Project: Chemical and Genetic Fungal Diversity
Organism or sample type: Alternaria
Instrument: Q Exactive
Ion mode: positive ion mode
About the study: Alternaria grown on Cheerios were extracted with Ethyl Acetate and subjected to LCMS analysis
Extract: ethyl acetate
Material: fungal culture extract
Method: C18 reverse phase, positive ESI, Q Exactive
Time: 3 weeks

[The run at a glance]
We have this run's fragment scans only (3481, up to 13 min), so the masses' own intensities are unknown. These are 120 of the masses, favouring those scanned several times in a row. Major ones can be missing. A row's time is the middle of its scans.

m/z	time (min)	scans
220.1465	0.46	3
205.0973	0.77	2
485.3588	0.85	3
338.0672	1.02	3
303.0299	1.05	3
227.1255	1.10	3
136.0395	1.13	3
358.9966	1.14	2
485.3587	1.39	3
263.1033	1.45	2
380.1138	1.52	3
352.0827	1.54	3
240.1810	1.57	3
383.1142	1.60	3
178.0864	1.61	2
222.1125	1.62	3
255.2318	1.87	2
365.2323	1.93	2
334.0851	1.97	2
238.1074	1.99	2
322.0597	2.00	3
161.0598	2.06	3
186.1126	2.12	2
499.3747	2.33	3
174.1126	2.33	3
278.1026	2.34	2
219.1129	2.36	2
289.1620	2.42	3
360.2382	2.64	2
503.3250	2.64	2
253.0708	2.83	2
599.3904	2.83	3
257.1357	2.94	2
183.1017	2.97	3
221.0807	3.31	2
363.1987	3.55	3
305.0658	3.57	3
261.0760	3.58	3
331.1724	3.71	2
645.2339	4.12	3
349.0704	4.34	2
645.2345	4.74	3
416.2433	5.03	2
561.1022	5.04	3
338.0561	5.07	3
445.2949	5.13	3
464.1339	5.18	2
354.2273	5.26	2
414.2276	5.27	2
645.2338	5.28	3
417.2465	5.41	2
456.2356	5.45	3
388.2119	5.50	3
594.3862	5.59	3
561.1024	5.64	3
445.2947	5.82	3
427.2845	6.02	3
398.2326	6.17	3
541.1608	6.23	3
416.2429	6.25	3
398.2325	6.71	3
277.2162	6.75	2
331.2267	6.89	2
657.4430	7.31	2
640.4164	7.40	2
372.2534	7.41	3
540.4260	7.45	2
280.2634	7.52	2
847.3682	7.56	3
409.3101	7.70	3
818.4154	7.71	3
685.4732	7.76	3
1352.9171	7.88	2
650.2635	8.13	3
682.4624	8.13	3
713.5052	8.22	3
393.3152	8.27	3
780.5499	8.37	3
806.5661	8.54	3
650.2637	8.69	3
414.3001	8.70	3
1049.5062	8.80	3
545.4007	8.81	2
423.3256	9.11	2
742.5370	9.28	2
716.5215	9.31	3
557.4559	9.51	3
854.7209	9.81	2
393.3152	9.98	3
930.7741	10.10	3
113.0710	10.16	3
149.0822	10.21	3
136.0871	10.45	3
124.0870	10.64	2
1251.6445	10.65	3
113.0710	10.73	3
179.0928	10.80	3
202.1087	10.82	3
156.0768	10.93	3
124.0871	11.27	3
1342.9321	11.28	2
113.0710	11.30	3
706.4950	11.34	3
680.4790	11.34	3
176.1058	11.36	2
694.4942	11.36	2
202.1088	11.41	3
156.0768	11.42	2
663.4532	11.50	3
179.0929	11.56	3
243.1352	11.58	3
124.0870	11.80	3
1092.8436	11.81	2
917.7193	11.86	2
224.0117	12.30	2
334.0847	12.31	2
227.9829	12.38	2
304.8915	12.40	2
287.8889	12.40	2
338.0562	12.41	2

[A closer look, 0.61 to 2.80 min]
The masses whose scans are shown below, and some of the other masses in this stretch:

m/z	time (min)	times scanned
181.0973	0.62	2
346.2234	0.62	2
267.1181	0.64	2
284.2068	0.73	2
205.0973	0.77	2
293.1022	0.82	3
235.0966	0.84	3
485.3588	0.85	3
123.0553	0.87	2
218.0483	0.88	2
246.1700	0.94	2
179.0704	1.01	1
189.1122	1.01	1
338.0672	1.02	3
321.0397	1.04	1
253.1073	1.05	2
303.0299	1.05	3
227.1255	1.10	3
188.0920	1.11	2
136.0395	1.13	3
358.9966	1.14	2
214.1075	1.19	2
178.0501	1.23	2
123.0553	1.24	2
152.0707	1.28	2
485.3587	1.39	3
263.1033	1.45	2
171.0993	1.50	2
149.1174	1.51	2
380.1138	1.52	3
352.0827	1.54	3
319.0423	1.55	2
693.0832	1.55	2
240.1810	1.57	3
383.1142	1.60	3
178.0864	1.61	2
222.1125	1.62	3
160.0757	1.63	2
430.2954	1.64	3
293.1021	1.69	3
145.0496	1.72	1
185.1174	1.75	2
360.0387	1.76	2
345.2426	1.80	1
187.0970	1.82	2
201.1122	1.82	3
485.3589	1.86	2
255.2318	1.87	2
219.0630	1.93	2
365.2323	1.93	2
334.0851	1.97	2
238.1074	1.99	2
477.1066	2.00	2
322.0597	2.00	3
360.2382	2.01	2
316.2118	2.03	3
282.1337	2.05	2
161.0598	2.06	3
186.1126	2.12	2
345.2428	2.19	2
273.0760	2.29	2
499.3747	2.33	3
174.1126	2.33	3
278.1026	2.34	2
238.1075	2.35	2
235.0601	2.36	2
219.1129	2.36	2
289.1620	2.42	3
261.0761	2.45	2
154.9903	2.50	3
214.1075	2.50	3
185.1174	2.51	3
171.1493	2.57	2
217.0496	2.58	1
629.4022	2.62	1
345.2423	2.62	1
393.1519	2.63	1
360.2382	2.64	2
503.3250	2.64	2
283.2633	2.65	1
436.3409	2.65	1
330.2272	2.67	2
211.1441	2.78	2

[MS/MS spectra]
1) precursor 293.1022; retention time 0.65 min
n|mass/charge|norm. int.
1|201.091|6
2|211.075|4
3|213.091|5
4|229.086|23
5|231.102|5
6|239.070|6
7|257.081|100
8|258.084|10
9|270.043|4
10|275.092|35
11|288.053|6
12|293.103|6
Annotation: [M+H]+ of Altenuene (C15H16O6); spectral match. COc1cc(O)c2c(c1)C1=CC(O)C(O)CC1(C)OC2=O. (Organoheterocyclic compounds > Benzopyrans).
Peak formulas, by exact mass:
213.091 C14H13O2+ (CH4O4 lost)
229.086 C14H13O3+ (CH2O2 + H2O lost)
231.102 C14H15O3+ (CH2O3 lost)
239.070 C15H11O3+ (3 H2O lost)
257.081 C15H13O4+ (2 H2O lost)
275.092 C15H15O5+ (H2O lost)
293.103 precursor

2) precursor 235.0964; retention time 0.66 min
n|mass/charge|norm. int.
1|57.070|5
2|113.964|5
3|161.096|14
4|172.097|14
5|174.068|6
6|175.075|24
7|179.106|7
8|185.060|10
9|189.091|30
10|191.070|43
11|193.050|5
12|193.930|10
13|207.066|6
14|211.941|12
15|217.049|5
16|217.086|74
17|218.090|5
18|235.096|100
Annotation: Ion C13H15O4+, likely [M+H]+ of C13H14O4; structure open. Confidence 0.82.
Peak formulas, by exact mass:
57.070 C4H9+
161.096 C11H13O+ (C2H2O3 lost)
175.075 C11H11O2+ (C2H4O2 lost)
179.106 C11H15O2+ (C2O2 lost)
185.060 C12H9O2+
189.091 C12H13O2+ (CH2O2 lost)
191.070 C11H11O3+ (C2H4O lost)
193.050 C10H9O4+ (C3H6 lost)
207.066 C11H11O4+ (C2H4 lost)
217.086 C13H13O3+ (H2O lost)
235.096 precursor

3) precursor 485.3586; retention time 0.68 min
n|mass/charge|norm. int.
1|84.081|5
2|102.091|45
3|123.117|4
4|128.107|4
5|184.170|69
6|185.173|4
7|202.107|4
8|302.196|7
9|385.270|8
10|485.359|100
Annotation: Ion C26H49N2O6+, likely [M+H]+ of C26H48N2O6; structure open. Confidence 0.98. Likely class: Piperidines.
Ranked candidates for C26H48N2O6 [M+H]+:
0.49 CC1(C)CC(OC(=O)CCC(=O)OC2CC(C)(C)N(CCO)C(C)(C)C2)CC(C)(C)N1CCO
0.05 CCON1C(C)(C)CC(OC(=O)CCC(=O)OC2CC(C)(C)N(OCC)C(C)(C)C2)CC1(C)C
0.46 other
Peak formulas, by exact mass:
84.081 C5H10N+
102.091 C5H12NO+
123.117 C9H15+
128.107 C7H14NO+
184.170 C11H22NO+
202.107 C9H16NO4+
302.196 C15H28NO5+
385.270 C20H37N2O5+
485.359 precursor

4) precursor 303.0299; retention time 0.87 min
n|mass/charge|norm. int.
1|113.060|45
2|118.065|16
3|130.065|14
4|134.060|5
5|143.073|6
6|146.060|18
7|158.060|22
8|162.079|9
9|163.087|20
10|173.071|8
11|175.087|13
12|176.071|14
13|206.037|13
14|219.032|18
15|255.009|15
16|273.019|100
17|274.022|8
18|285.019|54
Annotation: Ion C12H13Cl2N2O3+, likely [M+H]+ of C12H12Cl2N2O3; structure open. Confidence 0.92.
Peak formulas, by exact mass:
113.060 C6H9O2+
118.065 C8H8N+
130.065 C9H8N+
134.060 C8H8NO+
146.060 C9H8NO+
158.060 C10H8NO+
163.087 C9H11N2O+
173.071 C10H9N2O+
175.087 C10H11N2O+
176.071 C10H10NO2+
206.037 C11H9ClNO+ (CH4ClNO2 lost)
219.032 C11H8ClN2O+
255.009 C11H9Cl2N2O+ (CH4O2 lost)
273.019 C11H11Cl2N2O2+ (CH2O lost)
285.019 C12H11Cl2N2O2+ (H2O lost)

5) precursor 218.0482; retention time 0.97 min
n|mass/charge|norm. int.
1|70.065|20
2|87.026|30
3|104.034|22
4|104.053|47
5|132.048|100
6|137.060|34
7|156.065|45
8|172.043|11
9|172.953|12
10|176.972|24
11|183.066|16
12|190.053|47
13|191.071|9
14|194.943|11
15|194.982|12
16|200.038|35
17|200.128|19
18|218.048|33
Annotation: Tentative composition C8H12NO4S+. Confidence 0.78.
Peak formulas, by exact mass:
70.065 C4H8N+
87.026 C4H7S+
104.034 C3H6NO3+
104.053 C4H10NS+
132.048 C5H10NOS+ (C3H2O3 lost)
137.060 C8H9O2+ (H3NO2S lost)
156.065 C7H10NO3+ (CH2OS lost)
172.043 C7H10NO2S+ (CH2O2 lost)
190.053 C7H12NO3S+ (CO lost)
200.038 C8H10NO3S+ (H2O lost)
218.048 precursor

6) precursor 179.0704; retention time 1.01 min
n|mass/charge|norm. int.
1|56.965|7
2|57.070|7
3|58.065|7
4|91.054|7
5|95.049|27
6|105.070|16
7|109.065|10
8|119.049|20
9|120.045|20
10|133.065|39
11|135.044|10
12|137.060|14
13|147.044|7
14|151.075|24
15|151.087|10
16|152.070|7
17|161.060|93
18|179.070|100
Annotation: Ion C10H11O3+, likely [M+H]+ of C10H10O3; structure open. Confidence 0.83.
Ranked candidates for C10H10O3 [M+H]+:
0.11 3-methyl-3,4-dihydro-1H-isochromene-5,8-dione, CC1CC2=C(CO1)C(=O)C=CC2=O
0.89 other
Peak formulas, by exact mass:
91.054 C7H7+ (C3H4O3 lost)
95.049 C6H7O+ (C4H4O2 lost)
105.070 C8H9+ (C2H2O3 lost)
109.065 C7H9O+ (C3H2O2 lost)
119.049 C8H7O+ (C2H4O2 lost)
133.065 C9H9O+ (CH2O2 lost)
135.044 C8H7O2+ (C2H4O lost)
137.060 C8H9O2+ (C2H2O lost)
147.044 C9H7O2+ (CH4O lost)
151.075 C9H11O2+ (CO lost)
161.060 C10H9O2+ (H2O lost)
179.070 precursor

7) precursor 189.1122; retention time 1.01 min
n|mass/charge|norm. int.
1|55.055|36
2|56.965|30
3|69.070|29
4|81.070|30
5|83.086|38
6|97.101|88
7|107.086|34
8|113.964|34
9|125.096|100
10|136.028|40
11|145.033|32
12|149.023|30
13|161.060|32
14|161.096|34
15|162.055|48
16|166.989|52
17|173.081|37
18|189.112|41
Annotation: Ion C9H17O4+, likely [M+H]+ of C9H16O4; structure open. Confidence 0.97.
Peak formulas, by exact mass:
55.055 C4H7+
69.070 C5H9+
81.070 C6H9+
83.086 C6H11+
97.101 C7H13+ (C2H4O4 lost)
107.086 C8H11+
125.096 C8H13O+ (CH2O2 + H2O lost)
173.081 C8H13O4+ (CH4 lost)
189.112 precursor

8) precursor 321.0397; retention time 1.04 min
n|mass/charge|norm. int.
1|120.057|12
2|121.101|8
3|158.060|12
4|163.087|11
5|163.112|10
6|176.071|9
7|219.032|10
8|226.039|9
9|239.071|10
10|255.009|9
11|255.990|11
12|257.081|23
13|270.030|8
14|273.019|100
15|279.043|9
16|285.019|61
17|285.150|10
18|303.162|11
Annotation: Tentatively NC(=O)c1ccc(C(O)C(CO)NC(=O)C(Cl)Cl)cc1 or a related isomer (C12H14Cl2N2O4, [M+H]+). Confidence 0.50.
Ranked candidates for C12H14Cl2N2O4 [M+H]+:
0.36 NC(=O)c1ccc(C(O)C(CO)NC(=O)C(Cl)Cl)cc1
0.03 O=CNc1ccc(C(O)C(CO)NC(=O)C(Cl)Cl)cc1 (in silico)
0.61 other
Peak formulas, by exact mass:
120.057 C5H11ClN+
121.101 C9H13+
158.060 C10H8NO+
163.087 C9H11N2O+
163.112 C11H15O+
176.071 C10H10NO2+
219.032 C11H8ClN2O+
239.071 C12H14ClNO2+•
255.009 C11H9Cl2N2O+
273.019 C11H11Cl2N2O2+ (CH4O2 lost)
285.019 C12H11Cl2N2O2+ (2 H2O lost)

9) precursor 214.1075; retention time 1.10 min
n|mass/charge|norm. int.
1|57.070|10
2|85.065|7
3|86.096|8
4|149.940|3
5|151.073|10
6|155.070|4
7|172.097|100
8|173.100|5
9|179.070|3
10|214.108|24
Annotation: Composition C10H16NO4+; not identified further. Confidence 1.00.
Peak formulas, by exact mass:
57.070 C4H9+
85.065 C5H9O+
172.097 C8H14NO3+ (C2H2O lost)
214.108 precursor

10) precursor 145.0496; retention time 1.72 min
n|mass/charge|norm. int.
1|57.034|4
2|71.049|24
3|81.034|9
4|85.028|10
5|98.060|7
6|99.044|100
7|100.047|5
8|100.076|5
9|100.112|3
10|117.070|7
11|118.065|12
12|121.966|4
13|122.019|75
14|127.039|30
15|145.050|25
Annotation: Composition C6H9O4+; not identified further. Confidence 1.00.
Peak formulas, by exact mass:
71.049 C4H7O+ (C2H2O3 lost)
81.034 C5H5O+ (CH2O2 + H2O lost)
85.028 C4H5O2+ (C2H4O2 lost)
99.044 C5H7O2+ (CH2O2 lost)
127.039 C6H7O3+ (H2O lost)
145.050 precursor

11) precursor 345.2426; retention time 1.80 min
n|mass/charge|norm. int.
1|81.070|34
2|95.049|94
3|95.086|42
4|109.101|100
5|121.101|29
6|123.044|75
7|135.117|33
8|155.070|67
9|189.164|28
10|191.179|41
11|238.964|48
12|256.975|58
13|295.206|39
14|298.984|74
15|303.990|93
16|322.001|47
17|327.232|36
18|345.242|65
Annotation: Composition C22H33O3+; not identified further. Confidence 1.00. Likely class: Prenol lipids.
Peak formulas, by exact mass:
81.070 C6H9+
95.049 C6H7O+
95.086 C7H11+
109.101 C8H13+
121.101 C9H13+
123.044 C7H7O2+
135.117 C10H15+
155.070 C8H11O3+
189.164 C14H21+
191.179 C14H23+
295.206 C21H27O+
327.232 C22H31O2+ (H2O lost)
345.242 precursor

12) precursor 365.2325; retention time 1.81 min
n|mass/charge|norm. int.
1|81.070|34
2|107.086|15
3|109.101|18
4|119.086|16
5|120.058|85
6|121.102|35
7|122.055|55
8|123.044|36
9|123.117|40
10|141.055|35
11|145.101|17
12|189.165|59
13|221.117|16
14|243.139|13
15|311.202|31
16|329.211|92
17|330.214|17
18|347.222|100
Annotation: Composition C21H33O5+; not identified further. Confidence 1.00.
Peak formulas, by exact mass:
81.070 C6H9+
107.086 C8H11+
109.101 C8H13+
119.086 C9H11+
120.058 C8H8O+•
121.102 C9H13+
123.044 C7H7O2+
123.117 C9H15+
141.055 C7H9O3+
145.101 C11H13+
189.165 C14H21+
221.117 C13H17O3+
311.202 C21H27O2+ (3 H2O lost)
329.211 C21H29O3+ (2 H2O lost)
347.222 C21H31O4+ (H2O lost)

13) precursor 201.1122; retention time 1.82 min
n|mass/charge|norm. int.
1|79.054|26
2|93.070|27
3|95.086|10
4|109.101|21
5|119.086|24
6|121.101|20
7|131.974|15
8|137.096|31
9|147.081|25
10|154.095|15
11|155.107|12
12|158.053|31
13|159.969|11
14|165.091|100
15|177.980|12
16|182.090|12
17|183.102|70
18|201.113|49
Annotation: Ion C10H17O4+, likely [M+H]+ of C10H16O4; structure open. Confidence 0.93.
Peak formulas, by exact mass:
79.054 C6H7+
93.070 C7H9+
95.086 C7H11+
109.101 C8H13+ (C2H4O4 lost)
119.086 C9H11+
121.101 C9H13+ (CH4O4 lost)
137.096 C9H13O+ (CH2O2 + H2O lost)
147.081 C10H11O+ (3 H2O lost)
155.107 C9H15O2+ (CH2O2 lost)
165.091 C10H13O2+ (2 H2O lost)
183.102 C10H15O3+ (H2O lost)
201.113 precursor

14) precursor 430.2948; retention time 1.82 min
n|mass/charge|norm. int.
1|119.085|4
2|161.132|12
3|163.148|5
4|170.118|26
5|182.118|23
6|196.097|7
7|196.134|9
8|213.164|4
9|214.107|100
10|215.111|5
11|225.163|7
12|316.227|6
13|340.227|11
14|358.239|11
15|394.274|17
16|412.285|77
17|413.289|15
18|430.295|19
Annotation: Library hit: CCC(C)c1c(O)c(C(=O)C2C3C(C)CC(C)CC3C=CC2C2(C)OC2C)c(O)n1C; C26H39NO4; [M+H]+.
Peak formulas, by exact mass:
119.085 C9H11+
161.132 C12H17+
163.148 C12H19+
170.118 C9H16NO2+
182.118 C10H16NO2+
196.097 C10H14NO3+
196.134 C11H18NO2+
213.164 C16H21+
214.107 C10H16NO4+
225.163 C17H21+
316.227 C20H30NO2+
340.227 C22H30NO2+ (C4H10O2 lost)
394.274 C26H36NO2+ (2 H2O lost)
412.285 C26H38NO3+ (H2O lost)
430.295 precursor

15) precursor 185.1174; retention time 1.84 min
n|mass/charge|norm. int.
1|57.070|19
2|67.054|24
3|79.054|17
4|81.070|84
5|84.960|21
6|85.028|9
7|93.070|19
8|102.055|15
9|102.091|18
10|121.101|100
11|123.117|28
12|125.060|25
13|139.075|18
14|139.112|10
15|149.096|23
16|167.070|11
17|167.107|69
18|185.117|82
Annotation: Ion C10H17O3+, likely [M+H]+ of C10H16O3; structure open. Confidence 0.93.
Peak formulas, by exact mass:
57.070 C4H9+
67.054 C5H7+
79.054 C6H7+
81.070 C6H9+
85.028 C4H5O2+
93.070 C7H9+ (C3H8O3 lost)
121.101 C9H13+ (CH2O2 + H2O lost)
123.117 C9H15+ (CH2O3 lost)
125.060 C7H9O2+ (C3H8O lost)
139.075 C8H11O2+ (C2H6O lost)
139.112 C9H15O+ (CH2O2 lost)
149.096 C10H13O+ (2 H2O lost)
167.107 C10H15O2+ (H2O lost)
185.117 precursor

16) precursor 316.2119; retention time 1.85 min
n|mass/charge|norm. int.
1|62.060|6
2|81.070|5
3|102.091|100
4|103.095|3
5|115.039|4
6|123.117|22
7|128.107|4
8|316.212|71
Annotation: Ion C16H30NO5+, likely [M+H]+ of C16H29NO5; structure open. Confidence 0.91. Likely class: Fatty Acyls.
Ranked candidates for C16H29NO5 [M+H]+:
0.11 COC(=O)CCC(=O)OCCN1C(C)(C)CC(O)CC1(C)C
0.03 CC1(C)CC(OC(=O)CCCC(=O)O)CC(C)(C)N1CCO (in silico)
0.03 COC(=O)CCC(=O)OC1CC(C)(C)N(CCO)C(C)(C)C1 (in silico)
0.83 other
Peak formulas, by exact mass:
62.060 C2H8NO+
81.070 C6H9+
102.091 C5H12NO+
123.117 C9H15+
316.212 precursor

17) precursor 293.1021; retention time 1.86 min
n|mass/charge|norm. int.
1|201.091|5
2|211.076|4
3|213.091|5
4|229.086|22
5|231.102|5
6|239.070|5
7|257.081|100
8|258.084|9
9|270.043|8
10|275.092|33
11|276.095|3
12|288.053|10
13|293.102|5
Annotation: Neutral formula C15H16O6 ([M+H]+); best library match Altenuene, SMILES COc1cc(O)c2c(c1)C1=CC(O)C(O)CC1(C)OC2=O.
Peak formulas, by exact mass:
213.091 C14H13O2+ (CH4O4 lost)
229.086 C14H13O3+ (CH2O2 + H2O lost)
231.102 C14H15O3+ (CH2O3 lost)
239.070 C15H11O3+ (3 H2O lost)
257.081 C15H13O4+ (2 H2O lost)
275.092 C15H15O5+ (H2O lost)
293.102 precursor

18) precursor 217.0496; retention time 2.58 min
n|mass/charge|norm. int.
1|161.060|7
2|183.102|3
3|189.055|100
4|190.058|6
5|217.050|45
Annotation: Composition C12H9O4+; not identified further. Confidence 1.00.
Ranked candidates for C12H10O5 [M+H-H2O]+:
0.10 Cc1c(CC(=O)O)c(=O)oc2cc(O)ccc12
0.90 other
Peak formulas, by exact mass:
161.060 C10H9O2+ (C2O2 lost)
189.055 C11H9O3+ (CO lost)
217.050 precursor

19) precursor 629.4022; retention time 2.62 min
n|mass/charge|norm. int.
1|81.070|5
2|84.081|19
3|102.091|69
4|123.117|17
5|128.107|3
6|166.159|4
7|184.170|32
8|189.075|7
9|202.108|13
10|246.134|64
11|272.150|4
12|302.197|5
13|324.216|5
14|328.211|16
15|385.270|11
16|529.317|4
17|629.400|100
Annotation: Tentative composition C32H57N2O10+. Confidence 0.60.
Ranked candidates for C32H56N2O10 [M+H]+:
0.14 CC1(C)CC(OC(=O)CCC(=O)OCCOC(=O)CCC(=O)OC2CC(C)(C)N(CCO)C(C)(C)C2)CC(C)(C)N1CCO (in silico)
0.86 other
Peak formulas, by exact mass:
81.070 C6H9+
84.081 C5H10N+
102.091 C5H12NO+
123.117 C9H15+
166.159 C11H20N+
184.170 C11H22NO+
189.075 C8H13O5+
202.108 C9H16NO4+
246.134 C11H20NO5+
272.150 C13H22NO5+
302.197 C15H28NO5+
324.216 C18H30NO4+
328.211 C17H30NO5+
385.270 C20H37N2O5+
529.317 C31H45O7+
629.400 precursor

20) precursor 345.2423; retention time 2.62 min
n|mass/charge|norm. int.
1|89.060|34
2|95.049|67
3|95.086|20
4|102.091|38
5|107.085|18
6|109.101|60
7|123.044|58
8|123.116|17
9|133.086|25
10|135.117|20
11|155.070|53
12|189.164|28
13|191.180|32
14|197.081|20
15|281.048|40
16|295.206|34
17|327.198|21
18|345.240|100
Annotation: Low-mass fragments fit 155.070 C8H11O3+, 135.117 C10H15+, 133.086 C6H13O3+, 123.116 C9H15+, 123.044 C7H7O2+, 109.101 C8H13+, 107.085 C8H11+, 102.091 C5H12NO+, 95.086 C7H11+, 95.049 C6H7O+, 89.060 C4H9O2+. Formula: undetermined. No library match.

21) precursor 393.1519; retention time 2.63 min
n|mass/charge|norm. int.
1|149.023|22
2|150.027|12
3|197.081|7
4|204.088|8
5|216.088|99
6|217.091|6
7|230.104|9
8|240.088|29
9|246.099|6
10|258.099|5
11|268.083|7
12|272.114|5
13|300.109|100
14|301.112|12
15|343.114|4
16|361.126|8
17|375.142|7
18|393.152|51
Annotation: Tentatively COC(=O)NC(C(=O)OC)C(O)Cc1c(C)nc2n(C)c3nc[nH]c3c(=O)n12 (C16H20N6O6, [M+H]+). Confidence 0.66. Likely class: Carboxylic acids and derivatives.
Ranked candidates for C16H20N6O6 [M+H]+:
0.66 COC(=O)NC(C(=O)OC)C(O)Cc1c(C)nc2n(C)c3nc[nH]c3c(=O)n12
0.03 COC(=O)NC(CC(O)c1c(C)nc2n(C)c3nc[nH]c3c(=O)n12)C(=O)OC (in silico)
0.31 other
Peak formulas, by exact mass:
149.023 C8H5O3+
197.081 C10H13O4+
204.088 C9H10N5O+
216.088 C10H10N5O+
230.104 C11H12N5O+
240.088 C12H10N5O+
246.099 C11H12N5O2+
258.099 C12H12N5O2+
268.083 C13H10N5O2+
272.114 C13H14N5O2+
300.109 C14H14N5O3+ (C2H7NO3 lost)
343.114 C15H15N6O4+
361.126 C15H17N6O5+ (CH4O lost)
375.142 C16H19N6O5+ (H2O lost)
393.152 precursor

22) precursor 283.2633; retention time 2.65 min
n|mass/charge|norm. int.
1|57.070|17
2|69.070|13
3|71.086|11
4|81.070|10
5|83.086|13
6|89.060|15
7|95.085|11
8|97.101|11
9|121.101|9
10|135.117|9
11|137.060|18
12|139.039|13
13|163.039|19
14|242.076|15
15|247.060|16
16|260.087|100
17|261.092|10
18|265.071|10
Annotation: Composition C18H35O2+; not identified further.

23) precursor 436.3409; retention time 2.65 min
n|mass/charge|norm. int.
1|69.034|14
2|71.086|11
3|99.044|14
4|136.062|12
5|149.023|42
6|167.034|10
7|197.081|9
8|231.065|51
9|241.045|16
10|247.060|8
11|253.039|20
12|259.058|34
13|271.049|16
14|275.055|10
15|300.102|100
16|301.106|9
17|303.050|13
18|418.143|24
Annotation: Composition C26H46NO4+; not identified further. A better scan would help confirm this. Some main peaks are unassigned, so the spectrum may be mixed.

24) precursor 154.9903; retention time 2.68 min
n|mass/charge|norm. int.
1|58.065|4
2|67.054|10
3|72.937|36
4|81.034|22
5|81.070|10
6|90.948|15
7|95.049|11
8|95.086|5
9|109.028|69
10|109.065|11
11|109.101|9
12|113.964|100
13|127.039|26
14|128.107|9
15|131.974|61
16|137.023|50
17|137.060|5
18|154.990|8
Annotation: Likely iron adduct ion: FeC4H7N2O+. Confidence 0.93.

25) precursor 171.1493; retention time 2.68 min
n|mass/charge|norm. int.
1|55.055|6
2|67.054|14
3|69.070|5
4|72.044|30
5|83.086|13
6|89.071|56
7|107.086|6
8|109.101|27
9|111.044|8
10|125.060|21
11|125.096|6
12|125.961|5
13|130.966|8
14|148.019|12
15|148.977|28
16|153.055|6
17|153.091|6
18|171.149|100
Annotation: Ion C9H19N2O+, likely [M+H]+ of C9H18N2O; structure open. Confidence 0.84.
Peak formulas, by exact mass:
55.055 C4H7+
67.054 C5H7+
69.070 C5H9+
72.044 C3H6NO+ (C6H13N lost)
83.086 C6H11+ (C3H8N2O lost)
89.071 C3H9N2O+ (C6H10 lost)
107.086 C8H11+
109.101 C8H13+ (CH6N2O lost)
125.096 C8H13O+ (CH6N2 lost)
171.149 precursor

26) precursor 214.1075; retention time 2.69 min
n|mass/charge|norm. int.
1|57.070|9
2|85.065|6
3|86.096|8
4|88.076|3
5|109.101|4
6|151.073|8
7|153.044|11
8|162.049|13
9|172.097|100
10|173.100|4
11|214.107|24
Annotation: Composition C10H16NO4+; not identified further. Confidence 1.00.
Peak formulas, by exact mass:
57.070 C4H9+
85.065 C5H9O+
86.096 C5H12N+
109.101 C8H13+
172.097 C8H14NO3+ (C2H2O lost)
214.107 precursor

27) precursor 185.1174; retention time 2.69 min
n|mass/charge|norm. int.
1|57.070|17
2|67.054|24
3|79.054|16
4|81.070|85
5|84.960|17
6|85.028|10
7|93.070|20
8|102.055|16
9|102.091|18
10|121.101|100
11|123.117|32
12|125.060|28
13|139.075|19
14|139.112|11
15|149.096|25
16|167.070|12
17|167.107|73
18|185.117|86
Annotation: Ion C10H17O3+, likely [M+H]+ of C10H16O3; structure open. Confidence 0.92.
Peak formulas, by exact mass:
57.070 C4H9+
67.054 C5H7+
79.054 C6H7+
81.070 C6H9+
85.028 C4H5O2+
93.070 C7H9+ (C3H8O3 lost)
121.101 C9H13+ (CH2O2 + H2O lost)
123.117 C9H15+ (CH2O3 lost)
125.060 C7H9O2+ (C3H8O lost)
139.075 C8H11O2+ (C2H6O lost)
139.112 C9H15O+ (CH2O2 lost)
149.096 C10H13O+ (2 H2O lost)
167.107 C10H15O2+ (H2O lost)
185.117 precursor

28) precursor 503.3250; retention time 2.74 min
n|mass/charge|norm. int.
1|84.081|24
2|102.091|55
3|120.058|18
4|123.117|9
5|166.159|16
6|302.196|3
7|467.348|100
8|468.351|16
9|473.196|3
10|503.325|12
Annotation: Neutral losses: HCl to 467.348. Low-mass fragments fit 166.159 C11H20N+, 123.117 C9H15+, 102.091 C5H12NO+, 84.081 C5H10N+. Formula: undetermined. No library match.

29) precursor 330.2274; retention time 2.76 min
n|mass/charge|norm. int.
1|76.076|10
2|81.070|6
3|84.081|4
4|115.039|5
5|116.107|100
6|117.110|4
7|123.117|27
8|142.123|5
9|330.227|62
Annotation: Ion C17H32NO5+, likely [M+H]+ of C17H31NO5; structure open. Confidence 0.97. Likely class: Fatty Acyls.
Ranked candidates for C17H31NO5 [M+H]+:
0.09 COCCN1C(C)(C)CC(OC(=O)CCCC(=O)O)CC1(C)C (in silico)
0.06 COCCN1C(C)(C)CC(OC(=O)CCC(=O)OC)CC1(C)C (in silico)
0.85 other
Peak formulas, by exact mass:
76.076 C3H10NO+
81.070 C6H9+
84.081 C5H10N+
115.039 C5H7O3+
116.107 C6H14NO+
123.117 C9H15+
142.123 C8H16NO+
330.227 precursor

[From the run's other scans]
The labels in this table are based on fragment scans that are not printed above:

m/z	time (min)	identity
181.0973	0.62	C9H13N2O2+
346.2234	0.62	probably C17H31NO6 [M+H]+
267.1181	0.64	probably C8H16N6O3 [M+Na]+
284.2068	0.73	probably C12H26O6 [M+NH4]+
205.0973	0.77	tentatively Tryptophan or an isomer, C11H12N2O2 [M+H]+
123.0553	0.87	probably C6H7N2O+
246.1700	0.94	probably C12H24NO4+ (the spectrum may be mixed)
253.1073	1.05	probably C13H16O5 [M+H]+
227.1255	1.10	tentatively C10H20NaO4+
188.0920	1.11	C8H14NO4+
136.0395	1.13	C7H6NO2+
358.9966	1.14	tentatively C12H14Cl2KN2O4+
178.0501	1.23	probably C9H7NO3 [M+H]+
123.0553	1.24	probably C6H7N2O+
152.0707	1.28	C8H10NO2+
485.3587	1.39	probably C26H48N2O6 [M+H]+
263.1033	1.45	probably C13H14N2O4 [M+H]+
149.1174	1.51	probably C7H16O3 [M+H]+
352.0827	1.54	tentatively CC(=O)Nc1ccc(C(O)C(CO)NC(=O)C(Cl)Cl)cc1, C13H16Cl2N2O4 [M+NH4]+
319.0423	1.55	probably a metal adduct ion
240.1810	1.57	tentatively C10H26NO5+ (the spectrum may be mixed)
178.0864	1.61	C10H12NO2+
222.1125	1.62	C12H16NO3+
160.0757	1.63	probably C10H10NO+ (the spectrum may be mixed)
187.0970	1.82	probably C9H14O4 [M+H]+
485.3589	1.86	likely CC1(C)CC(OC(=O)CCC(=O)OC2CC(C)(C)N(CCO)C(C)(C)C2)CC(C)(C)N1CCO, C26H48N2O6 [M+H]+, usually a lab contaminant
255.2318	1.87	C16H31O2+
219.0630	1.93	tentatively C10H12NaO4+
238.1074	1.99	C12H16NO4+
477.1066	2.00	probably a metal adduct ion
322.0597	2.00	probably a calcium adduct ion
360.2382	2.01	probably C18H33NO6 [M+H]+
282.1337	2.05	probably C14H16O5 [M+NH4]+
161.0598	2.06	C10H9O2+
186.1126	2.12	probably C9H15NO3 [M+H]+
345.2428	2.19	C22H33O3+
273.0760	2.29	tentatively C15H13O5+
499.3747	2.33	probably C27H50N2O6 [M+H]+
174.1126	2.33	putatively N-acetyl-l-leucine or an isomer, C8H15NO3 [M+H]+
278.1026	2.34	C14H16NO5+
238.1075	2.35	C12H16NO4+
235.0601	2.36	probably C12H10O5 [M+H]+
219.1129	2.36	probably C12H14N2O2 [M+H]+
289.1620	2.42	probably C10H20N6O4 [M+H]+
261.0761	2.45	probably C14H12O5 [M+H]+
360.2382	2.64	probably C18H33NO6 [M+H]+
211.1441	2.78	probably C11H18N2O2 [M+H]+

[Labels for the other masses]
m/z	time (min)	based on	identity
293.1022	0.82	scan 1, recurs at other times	putatively Altenuene, C15H16O6 [M+H]+ (perhaps background, or a peak's tail)
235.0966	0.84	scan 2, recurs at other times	probably C13H14O4 [M+H]+ (perhaps background, or a peak's tail)
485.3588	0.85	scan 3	probably C26H48N2O6 [M+H]+
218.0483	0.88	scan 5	tentatively C8H12NO4S+
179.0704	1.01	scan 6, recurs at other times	probably C10H10O3 [M+H]+ (perhaps background, or a peak's tail)
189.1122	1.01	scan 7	probably C9H16O4 [M+H]+
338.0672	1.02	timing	probably [M+NH4]+ of the molecule that gives 321.0397 (tentatively NC(=O)c1ccc(C(O)C(CO)NC(=O)C(Cl)Cl)cc1 or an isomer)
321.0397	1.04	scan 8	tentatively NC(=O)c1ccc(C(O)C(CO)NC(=O)C(Cl)Cl)cc1 or an isomer, C12H14Cl2N2O4 [M+H]+
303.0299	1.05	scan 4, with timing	probably [M+H-H2O]+ of the molecule that gives 321.0397 (tentatively NC(=O)c1ccc(C(O)C(CO)NC(=O)C(Cl)Cl)cc1 or an isomer)
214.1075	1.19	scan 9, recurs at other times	C10H16NO4+ (perhaps background, or a peak's tail)
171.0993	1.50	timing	probably [M+Na]+ of the molecule that gives 149.1174 (C7H16O3)
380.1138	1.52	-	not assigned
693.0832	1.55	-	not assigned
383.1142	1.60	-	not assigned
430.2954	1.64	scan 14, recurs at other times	putatively CCC(C)c1c(O)c(C(=O)C2C3C(C)CC(C)CC3C=CC2C2(C)OC2C)c(O)n1C, C26H39NO4 [M+H]+ (perhaps background, or a peak's tail)
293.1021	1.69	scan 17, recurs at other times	putatively Altenuene, C15H16O6 [M+H]+ (perhaps background, or a peak's tail)
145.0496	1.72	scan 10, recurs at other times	C6H9O4+ (perhaps background, or a peak's tail)
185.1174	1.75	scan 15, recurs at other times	probably C10H16O3 [M+H]+ (perhaps background, or a peak's tail)
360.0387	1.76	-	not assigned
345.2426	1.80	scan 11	C22H33O3+
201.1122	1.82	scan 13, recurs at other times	probably C10H16O4 [M+H]+ (perhaps background, or a peak's tail)
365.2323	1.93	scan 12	C21H33O5+
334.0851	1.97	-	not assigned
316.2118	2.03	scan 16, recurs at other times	probably C16H29NO5 [M+H]+ (perhaps background, or a peak's tail)
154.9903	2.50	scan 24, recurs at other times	probably an iron adduct ion (perhaps background, or a peak's tail)
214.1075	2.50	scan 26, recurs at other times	C10H16NO4+ (perhaps background, or a peak's tail)
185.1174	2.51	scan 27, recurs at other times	probably C10H16O3 [M+H]+ (perhaps background, or a peak's tail)
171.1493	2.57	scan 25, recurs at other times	probably C9H18N2O [M+H]+ (perhaps background, or a peak's tail)
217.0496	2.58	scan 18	C12H9O4+
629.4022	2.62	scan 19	tentatively C32H57N2O10+
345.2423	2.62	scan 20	not assigned
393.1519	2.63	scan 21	tentatively COC(=O)NC(C(=O)OC)C(O)Cc1c(C)nc2n(C)c3nc[nH]c3c(=O)n12, C16H20N6O6 [M+H]+
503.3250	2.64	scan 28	not assigned
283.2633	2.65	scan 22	probably C18H35O2+
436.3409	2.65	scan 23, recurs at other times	probably C26H46NO4+ (the spectrum may be mixed) (perhaps background, or a peak's tail)
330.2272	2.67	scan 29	probably C17H31NO5 [M+H]+

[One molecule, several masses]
- At 1.04 min, 3 masses probably come from one molecule, tentatively NC(=O)c1ccc(C(O)C(CO)NC(=O)C(Cl)Cl)cc1 or an isomer (C12H14Cl2N2O4): 321.0397 [M+H]+, 338.0672 [M+NH4]+ and 303.0299 [M+H-H2O]+.
- At 1.51 min, 2 masses probably come from one molecule, C7H16O3: 149.1174 [M+H]+ and 171.0993 [M+Na]+.